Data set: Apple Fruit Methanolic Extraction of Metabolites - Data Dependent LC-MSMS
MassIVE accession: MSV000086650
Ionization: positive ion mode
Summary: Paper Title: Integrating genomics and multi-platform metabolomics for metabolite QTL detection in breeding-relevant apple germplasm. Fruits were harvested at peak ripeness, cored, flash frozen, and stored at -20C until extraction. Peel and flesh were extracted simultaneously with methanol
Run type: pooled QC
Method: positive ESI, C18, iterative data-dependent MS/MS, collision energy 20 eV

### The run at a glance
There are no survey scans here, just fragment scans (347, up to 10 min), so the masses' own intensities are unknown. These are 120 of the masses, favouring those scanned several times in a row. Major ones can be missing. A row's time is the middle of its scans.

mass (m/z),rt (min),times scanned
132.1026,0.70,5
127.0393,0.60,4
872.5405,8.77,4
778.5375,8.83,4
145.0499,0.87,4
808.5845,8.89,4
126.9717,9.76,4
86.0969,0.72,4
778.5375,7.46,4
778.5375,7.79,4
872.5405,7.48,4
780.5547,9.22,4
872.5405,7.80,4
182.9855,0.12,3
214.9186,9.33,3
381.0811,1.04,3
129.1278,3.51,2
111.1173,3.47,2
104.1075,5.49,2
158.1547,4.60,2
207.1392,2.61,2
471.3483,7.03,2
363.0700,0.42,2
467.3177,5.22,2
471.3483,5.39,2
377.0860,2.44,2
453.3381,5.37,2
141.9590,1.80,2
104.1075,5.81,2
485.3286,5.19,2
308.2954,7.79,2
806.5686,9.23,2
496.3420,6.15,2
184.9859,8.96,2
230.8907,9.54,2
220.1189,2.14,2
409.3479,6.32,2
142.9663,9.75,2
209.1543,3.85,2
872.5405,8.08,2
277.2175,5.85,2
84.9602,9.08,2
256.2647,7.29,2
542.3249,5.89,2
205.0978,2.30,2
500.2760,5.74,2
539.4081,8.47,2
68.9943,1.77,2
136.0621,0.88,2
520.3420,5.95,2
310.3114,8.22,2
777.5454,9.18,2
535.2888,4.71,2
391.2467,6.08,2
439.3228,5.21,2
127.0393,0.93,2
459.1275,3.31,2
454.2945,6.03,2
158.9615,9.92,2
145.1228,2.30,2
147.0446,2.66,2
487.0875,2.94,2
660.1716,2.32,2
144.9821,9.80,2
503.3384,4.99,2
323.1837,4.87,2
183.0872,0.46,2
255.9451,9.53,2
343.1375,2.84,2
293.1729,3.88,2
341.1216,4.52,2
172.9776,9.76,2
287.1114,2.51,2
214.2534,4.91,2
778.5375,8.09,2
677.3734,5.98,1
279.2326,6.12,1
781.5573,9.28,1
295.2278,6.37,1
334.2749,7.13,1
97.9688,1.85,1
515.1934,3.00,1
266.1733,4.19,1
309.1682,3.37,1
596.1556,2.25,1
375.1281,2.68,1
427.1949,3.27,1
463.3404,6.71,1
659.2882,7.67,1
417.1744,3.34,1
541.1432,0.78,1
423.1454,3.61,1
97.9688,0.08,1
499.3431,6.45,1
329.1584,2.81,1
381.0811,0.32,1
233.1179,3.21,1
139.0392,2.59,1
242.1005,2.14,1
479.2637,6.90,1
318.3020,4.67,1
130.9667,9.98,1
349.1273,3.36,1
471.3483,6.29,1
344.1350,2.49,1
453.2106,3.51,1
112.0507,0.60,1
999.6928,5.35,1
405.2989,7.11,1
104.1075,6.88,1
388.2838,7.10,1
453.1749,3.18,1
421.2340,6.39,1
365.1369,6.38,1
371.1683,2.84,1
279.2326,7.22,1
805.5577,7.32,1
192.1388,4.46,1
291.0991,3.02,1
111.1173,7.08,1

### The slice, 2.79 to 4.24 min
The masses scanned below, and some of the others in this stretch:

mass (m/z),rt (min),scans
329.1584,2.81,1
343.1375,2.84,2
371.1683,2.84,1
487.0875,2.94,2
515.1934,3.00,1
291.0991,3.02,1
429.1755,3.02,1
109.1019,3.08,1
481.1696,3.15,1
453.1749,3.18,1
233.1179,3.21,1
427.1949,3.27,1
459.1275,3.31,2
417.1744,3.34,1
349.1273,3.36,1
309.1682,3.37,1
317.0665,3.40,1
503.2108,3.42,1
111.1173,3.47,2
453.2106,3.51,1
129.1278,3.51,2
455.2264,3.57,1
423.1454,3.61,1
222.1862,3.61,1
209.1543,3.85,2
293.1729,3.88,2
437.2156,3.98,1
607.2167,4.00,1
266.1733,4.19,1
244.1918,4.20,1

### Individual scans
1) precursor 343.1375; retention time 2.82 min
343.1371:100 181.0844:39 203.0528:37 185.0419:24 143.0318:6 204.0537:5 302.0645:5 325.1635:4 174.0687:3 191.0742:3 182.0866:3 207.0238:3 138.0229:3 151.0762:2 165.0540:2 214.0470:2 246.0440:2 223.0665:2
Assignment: Ion C14H24NaO8+, likely [M+Na]+ of C14H24O8; structure open.
Peaks:
  143.0318 = C4H8NaO4+
  151.0762 = C9H11O2+
  181.0844 = C8H14NaO3+
  185.0419 = C6H10NaO5+
  203.0528 = C6H12NaO6+
  343.1371 = C14H24NaO8+ precursor

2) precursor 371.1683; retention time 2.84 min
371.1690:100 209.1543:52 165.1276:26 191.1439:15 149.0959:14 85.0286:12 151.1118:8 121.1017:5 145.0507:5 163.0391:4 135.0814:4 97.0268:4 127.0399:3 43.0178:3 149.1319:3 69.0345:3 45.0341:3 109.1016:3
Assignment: Formula candidates: C16H28NaO8+, score 0.15. Fragments with one fitting formula: 135.0814 C9H11O+, 127.0399 C6H7O3+, 121.1017 C9H13+, 109.1016 C8H13+, 85.0286 C4H5O2+, 69.0345 C4H5O+, 45.0341 C2H5O+, 43.0178 C2H3O+.

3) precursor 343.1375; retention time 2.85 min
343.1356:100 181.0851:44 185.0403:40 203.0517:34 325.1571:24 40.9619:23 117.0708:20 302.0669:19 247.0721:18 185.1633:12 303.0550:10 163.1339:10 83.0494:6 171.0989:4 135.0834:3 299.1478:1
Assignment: Ion formula C14H24NaO8+; adduct and structure open. A better scan would help confirm this.

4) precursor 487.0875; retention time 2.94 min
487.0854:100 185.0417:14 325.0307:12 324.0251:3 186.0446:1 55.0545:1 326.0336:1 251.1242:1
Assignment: [M+Na]+ of C21H20O12; a weak lead is Hyperoside, O=c1c(OC2OC(CO)C(O)C(O)C2O)c(-c2ccc(O)c(O)c2)oc2cc(O)cc(O)c12 or something close to it. Class: Flavonoids.
Peaks:
  55.0545 = C4H7+
  185.0417 = C6H10NaO5+
  324.0251 = C15H9NaO7+•
  487.0854 = C21H20NaO12+ precursor

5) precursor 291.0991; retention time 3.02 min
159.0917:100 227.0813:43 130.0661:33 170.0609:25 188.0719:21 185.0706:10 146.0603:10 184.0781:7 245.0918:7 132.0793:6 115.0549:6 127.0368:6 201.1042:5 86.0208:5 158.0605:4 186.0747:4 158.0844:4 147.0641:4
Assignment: [M+H]+ of C14H14N2O5: Malonyltryptophan, O=C(O)CC(=O)NC(Cc1c[nH]c2ccccc12)C(=O)O, or an isomer much like it. Class: Carboxylic acids and derivatives.
Ranked candidates for C14H14N2O5 [M+H]+:
  Malonyltryptophan, O=C(O)CC(=O)NC(Cc1c[nH]c2ccccc12)C(=O)O (33%)
  other (67%)
Peaks:
  115.0549 = C9H7+
  130.0661 = C9H8N+
  146.0603 = C9H8NO+
  158.0605 = C10H8NO+
  159.0917 = C10H11N2+
  170.0609 = C11H8NO+
  185.0706 = C11H9N2O+
  188.0719 = C11H10NO2+
  227.0813 = C13H11N2O2+
  245.0918 = C13H13N2O3+

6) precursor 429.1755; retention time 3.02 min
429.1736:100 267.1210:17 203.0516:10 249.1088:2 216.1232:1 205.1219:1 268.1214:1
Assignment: Tentative composition C18H30NaO10+. The call may need more than this one scan.
Peaks:
  205.1219 = C13H17O2+
  267.1210 = C12H20NaO5+
  429.1736 = C18H30NaO10+ precursor

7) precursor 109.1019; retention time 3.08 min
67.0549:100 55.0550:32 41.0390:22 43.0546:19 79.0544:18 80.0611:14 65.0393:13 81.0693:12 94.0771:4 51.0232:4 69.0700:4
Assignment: Ion formula C8H13+; adduct and structure open.
Peaks:
  41.0390 = C3H5+
  43.0546 = C3H7+
  55.0550 = C4H7+
  65.0393 = C5H5+
  67.0549 = C5H7+
  79.0544 = C6H7+
  81.0693 = C6H9+

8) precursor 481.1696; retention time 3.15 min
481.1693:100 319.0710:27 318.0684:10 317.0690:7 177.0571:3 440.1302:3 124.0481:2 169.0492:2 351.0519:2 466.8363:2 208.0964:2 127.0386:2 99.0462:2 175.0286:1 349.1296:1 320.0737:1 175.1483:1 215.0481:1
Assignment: Ion formula C21H30NaO11+; adduct and structure open. Another ion of the same compound would help confirm this.

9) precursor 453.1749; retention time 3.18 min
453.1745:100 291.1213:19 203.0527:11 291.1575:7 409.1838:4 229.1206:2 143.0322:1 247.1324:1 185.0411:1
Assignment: Ion C20H30NaO10+, likely [M+Na]+ of C20H30O10; structure open.
Ranked candidates for C20H30O10 [M+Na]+:
  CC(C=CC(=O)O)=CC=CCC(OC1OC(CO)C(O)C(O)C1O)C(C)CC(=O)O (10%)
  other (90%)
Peaks:
  143.0322 = C4H8NaO4+
  203.0527 = C6H12NaO6+
  229.1206 = C13H18NaO2+
  291.1213 = C14H20NaO5+
  291.1575 = C15H24NaO4+
  409.1838 = C19H30NaO8+
  453.1745 = C20H30NaO10+ precursor

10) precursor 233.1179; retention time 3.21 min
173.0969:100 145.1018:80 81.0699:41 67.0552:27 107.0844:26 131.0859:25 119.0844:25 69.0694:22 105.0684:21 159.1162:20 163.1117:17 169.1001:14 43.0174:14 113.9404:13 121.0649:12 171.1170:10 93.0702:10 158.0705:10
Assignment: Ion formula C14H17O3+; adduct and structure open.
Peaks:
  43.0174 = C2H3O+
  67.0552 = C5H7+
  69.0694 = C5H9+
  81.0699 = C6H9+
  93.0702 = C7H9+
  121.0649 = C8H9O+
  131.0859 = C10H11+
  145.1018 = C11H13+
  163.1117 = C11H15O+
  171.1170 = C13H15+
  173.0969 = C12H13O+

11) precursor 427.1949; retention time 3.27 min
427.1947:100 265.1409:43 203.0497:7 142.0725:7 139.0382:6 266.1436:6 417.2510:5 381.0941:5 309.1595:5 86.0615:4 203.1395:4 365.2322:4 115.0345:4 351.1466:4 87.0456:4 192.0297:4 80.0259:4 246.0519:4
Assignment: Tentative composition C19H32NaO9+.

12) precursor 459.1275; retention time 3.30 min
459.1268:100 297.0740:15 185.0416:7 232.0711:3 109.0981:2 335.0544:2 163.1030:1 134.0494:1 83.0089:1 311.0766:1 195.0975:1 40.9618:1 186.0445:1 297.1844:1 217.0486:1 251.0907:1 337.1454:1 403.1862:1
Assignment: [M+Na]+ of C21H24O10; a weak lead is Phloridzin, O=C(CCc1ccc(O)cc1)c1c(O)cc(O)cc1OC1OC(CO)C(O)C(O)C1O or something close to it.
Ranked candidates for C21H24O10 [M+Na]+:
  Phloridzin, O=C(CCc1ccc(O)cc1)c1c(O)cc(O)cc1OC1OC(CO)C(O)C(O)C1O (34%)
  other (66%)
Peaks:
  185.0416 = C6H10NaO5+
  217.0486 = C10H10NaO4+
  232.0711 = C11H13NaO4+•
  297.0740 = C15H14NaO5+
  311.0766 = C14H15O8+
  335.0544 = C19H11O6+
  459.1268 = C21H24NaO10+ precursor

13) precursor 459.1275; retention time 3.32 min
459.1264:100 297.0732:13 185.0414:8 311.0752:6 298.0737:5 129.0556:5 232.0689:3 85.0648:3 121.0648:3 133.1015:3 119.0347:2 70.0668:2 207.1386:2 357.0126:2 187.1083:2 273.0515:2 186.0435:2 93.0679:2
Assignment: Losses from the precursor: C6H10O5 to 297.0732. Fragments with one fitting formula: 133.1015 C10H13+, 129.0556 C6H9O3+.

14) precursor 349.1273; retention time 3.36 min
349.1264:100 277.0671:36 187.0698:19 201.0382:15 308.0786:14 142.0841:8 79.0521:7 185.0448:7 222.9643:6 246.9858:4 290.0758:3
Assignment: Tentative composition C16H22NaO7+. Another ion of the same compound would help confirm this.

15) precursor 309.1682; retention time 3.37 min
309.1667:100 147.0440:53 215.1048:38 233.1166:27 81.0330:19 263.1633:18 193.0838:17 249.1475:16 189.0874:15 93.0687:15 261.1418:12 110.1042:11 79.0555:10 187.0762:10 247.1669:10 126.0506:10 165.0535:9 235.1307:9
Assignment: Formula candidates: C15H26NaO5+, score 0.29. Losses from the precursor: CH2O2 to 263.1633, C2H4O2 to 249.1475.

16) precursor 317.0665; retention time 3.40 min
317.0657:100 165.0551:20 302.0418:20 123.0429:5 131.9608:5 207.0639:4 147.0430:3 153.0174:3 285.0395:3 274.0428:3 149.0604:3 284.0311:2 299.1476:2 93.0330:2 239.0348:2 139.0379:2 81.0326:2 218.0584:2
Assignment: Ion formula C16H13O7+; adduct and structure open. Class: Flavonoids.
Peaks:
  93.0330 = C6H5O+
  149.0604 = C9H9O2+
  165.0551 = C9H9O3+
  284.0311 = C15H8O6+•
  285.0395 = C15H9O6+
  302.0418 = C15H10O7+•
  317.0657 = C16H13O7+ precursor

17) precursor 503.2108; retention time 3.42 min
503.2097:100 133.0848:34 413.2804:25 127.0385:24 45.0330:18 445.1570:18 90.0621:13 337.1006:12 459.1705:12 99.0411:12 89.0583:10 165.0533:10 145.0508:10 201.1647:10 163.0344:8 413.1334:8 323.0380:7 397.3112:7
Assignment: Tentative composition C21H36NaO12+. A better scan would help confirm this.

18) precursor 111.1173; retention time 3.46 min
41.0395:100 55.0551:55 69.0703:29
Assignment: Ion formula C8H15+; adduct and structure open.
Peaks:
  41.0395 = C3H5+
  55.0551 = C4H7+
  69.0703 = C5H9+

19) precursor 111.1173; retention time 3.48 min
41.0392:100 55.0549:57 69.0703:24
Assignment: Ion formula C8H15+; adduct and structure open.
Peaks:
  41.0392 = C3H5+
  55.0549 = C4H7+
  69.0703 = C5H9+

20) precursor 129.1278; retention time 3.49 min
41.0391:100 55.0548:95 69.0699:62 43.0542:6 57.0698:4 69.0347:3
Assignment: Ion C8H17O+, likely [M+H]+ of C8H16O; structure open.
Ranked candidates for C8H16O [M+H]+:
  Octanal, CCCCCCCC=O (7%)
  2-Ethylhexanal, CCCCC(C=O)CC (6%)
  other (87%)
Peaks:
  41.0391 = C3H5+
  43.0542 = C3H7+
  55.0548 = C4H7+
  69.0699 = C5H9+

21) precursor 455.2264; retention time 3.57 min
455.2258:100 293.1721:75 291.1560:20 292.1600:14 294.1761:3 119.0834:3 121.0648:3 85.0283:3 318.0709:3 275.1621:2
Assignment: Ion C21H36NaO9+, likely [M+Na]+ of C21H36O9; structure open.
Peaks:
  291.1560 = C15H24NaO4+
  293.1721 = C15H26NaO4+
  455.2258 = C21H36NaO9+ precursor

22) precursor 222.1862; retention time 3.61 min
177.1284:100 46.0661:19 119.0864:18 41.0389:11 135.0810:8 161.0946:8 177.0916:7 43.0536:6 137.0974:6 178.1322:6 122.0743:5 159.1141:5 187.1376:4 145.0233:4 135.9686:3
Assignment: Ion C14H24NO+, likely [M+H]+ of C14H23NO; structure open.
Ranked candidates for C14H23NO [M+H]+:
  2-tert-butyl-6-[(dimethylamino)methyl]-4-methylphenol, Cc1cc(CN(C)C)c(O)c(C(C)(C)C)c1 (13%)
  4-tert-butyl-2-[(dimethylamino)methyl]-6-methylphenol, Cc1cc(C(C)(C)C)cc(CN(C)C)c1O (3%)
  other (84%)
Peaks:
  41.0389 = C3H5+
  43.0536 = C3H7+
  46.0661 = C2H8N+
  119.0864 = C9H11+
  135.0810 = C9H11O+
  137.0974 = C9H13O+
  177.1284 = C12H17O+

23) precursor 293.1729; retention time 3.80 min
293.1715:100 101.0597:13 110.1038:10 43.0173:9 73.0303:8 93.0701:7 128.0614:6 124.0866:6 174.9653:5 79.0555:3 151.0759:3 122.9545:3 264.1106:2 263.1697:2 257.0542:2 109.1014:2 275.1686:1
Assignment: Fragments with one fitting formula: 124.0866 C6H10N3+, 109.1014 C8H13+, 93.0701 C7H9+, 43.0173 C2H3O+.

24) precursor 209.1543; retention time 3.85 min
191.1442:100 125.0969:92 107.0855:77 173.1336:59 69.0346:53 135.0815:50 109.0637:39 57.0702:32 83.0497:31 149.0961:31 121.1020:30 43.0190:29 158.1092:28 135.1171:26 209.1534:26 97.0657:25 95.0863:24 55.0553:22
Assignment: Ion C13H21O2+, likely [M+H]+ of C13H20O2; structure open.
Peaks:
  55.0553 = C4H7+
  57.0702 = C4H9+
  69.0346 = C4H5O+
  83.0497 = C5H7O+
  95.0863 = C7H11+
  97.0657 = C6H9O+
  107.0855 = C8H11+
  121.1020 = C9H13+
  125.0969 = C8H13O+
  135.0815 = C9H11O+
  135.1171 = C10H15+
  149.0961 = C10H13O+
  158.1092 = C12H14+•
  173.1336 = C13H17+
  191.1442 = C13H19O+
  209.1534 = C13H21O2+ precursor

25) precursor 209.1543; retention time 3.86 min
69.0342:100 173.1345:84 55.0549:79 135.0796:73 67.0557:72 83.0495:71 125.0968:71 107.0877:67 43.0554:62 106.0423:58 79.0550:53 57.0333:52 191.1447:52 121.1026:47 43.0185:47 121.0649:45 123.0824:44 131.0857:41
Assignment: Ion formula C13H21O2+; adduct and structure open.
Ranked candidates for C13H20O2 [M+H]+:
  CC(=O)C=CC12OC1(C)CCCC2(C)C (27%)
  other (73%)
Peaks:
  43.0185 = C2H3O+
  55.0549 = C4H7+
  57.0333 = C3H5O+
  69.0342 = C4H5O+
  79.0550 = C6H7+
  83.0495 = C5H7O+
  106.0423 = C7H6O+•
  121.0649 = C8H9O+
  125.0968 = C8H13O+
  131.0857 = C10H11+
  191.1447 = C13H19O+

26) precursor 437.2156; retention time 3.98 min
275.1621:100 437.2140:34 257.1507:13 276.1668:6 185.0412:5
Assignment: Ion C21H34NaO8+, likely [M+Na]+ of C21H34O8; structure open.
Peaks:
  257.1507 = C15H22NaO2+
  275.1621 = C15H24NaO3+
  437.2140 = C21H34NaO8+ precursor

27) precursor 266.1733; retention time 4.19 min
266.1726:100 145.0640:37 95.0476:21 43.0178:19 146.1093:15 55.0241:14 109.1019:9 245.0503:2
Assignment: Ion C13H25NNaO3+, likely [M+Na]+ of C13H25NO3; structure open. Another ion of the same compound would help confirm this.
Peaks:
  43.0178 = C2H3O+
  95.0476 = C4H8NaO+
  109.1019 = C8H13+
  146.1093 = C11H14+•
  266.1726 = C13H25NNaO3+ precursor

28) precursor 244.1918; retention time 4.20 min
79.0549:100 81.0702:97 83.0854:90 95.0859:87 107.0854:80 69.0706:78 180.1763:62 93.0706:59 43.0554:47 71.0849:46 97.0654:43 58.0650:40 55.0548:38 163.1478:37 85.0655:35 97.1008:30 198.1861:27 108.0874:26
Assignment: Comes out with scan 27, and together they fit one molecule, C13H25NO3, as [M+Na]+ there and [M+H]+ here. That would make the ion C13H26NO3+.
Peaks:
  55.0548 = C4H7+
  69.0706 = C5H9+
  71.0849 = C5H11+
  79.0549 = C6H7+
  81.0702 = C6H9+
  83.0854 = C6H11+
  85.0655 = C5H9O+
  93.0706 = C7H9+
  95.0859 = C7H11+
  97.0654 = C6H9O+
  97.1008 = C7H13+
  107.0854 = C8H11+
  163.1478 = C12H19+
  180.1763 = C12H22N+
  198.1861 = C12H24NO+

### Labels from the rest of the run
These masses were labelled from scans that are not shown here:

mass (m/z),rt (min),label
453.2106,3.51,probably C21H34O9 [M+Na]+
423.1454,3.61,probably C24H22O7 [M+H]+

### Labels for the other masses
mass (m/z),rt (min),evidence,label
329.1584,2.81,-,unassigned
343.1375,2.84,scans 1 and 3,probably C14H24O8 [M+Na]+
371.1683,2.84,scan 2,unassigned
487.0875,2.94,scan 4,"tentatively Hyperoside or an isomer, C21H20O12 [M+Na]+"
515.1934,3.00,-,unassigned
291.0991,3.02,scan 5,"Malonyltryptophan or an isomer, C14H14N2O5 [M+H]+"
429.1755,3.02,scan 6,tentatively C18H30NaO10+
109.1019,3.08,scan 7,C8H13+
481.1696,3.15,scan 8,probably C21H30NaO11+
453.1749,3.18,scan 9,probably C20H30O10 [M+Na]+
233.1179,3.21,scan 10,C14H17O3+
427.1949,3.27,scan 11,tentatively C19H32NaO9+
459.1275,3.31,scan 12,"tentatively Phloridzin or an isomer, C21H24O10 [M+Na]+"
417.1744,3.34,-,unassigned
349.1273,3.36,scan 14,tentatively C16H22NaO7+
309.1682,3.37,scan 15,unassigned
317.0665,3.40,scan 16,C16H13O7+
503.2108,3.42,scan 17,tentatively C21H36NaO12+
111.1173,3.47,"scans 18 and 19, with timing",probably [M+H-H2O]+ of the molecule that gives 129.1278 (C8H16O)
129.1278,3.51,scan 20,probably C8H16O [M+H]+
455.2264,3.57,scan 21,probably C21H36O9 [M+Na]+
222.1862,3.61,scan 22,probably C14H23NO [M+H]+
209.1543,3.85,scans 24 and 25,probably C13H20O2 [M+H]+
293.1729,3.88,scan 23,unassigned
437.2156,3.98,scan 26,probably C21H34O8 [M+Na]+
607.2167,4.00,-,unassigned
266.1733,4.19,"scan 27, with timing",probably [M+Na]+ of the molecule that gives 244.1918 (C13H25NO3)
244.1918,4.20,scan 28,probably C13H25NO3 [M+H]+

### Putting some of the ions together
- At 3.51 min, 2 masses probably come from one molecule, C8H16O: 129.1278 [M+H]+ and 111.1173 [M+H-H2O]+.
- At 4.20 min, 2 masses probably come from one molecule, C13H25NO3: 244.1918 [M+H]+ and 266.1733 [M+Na]+.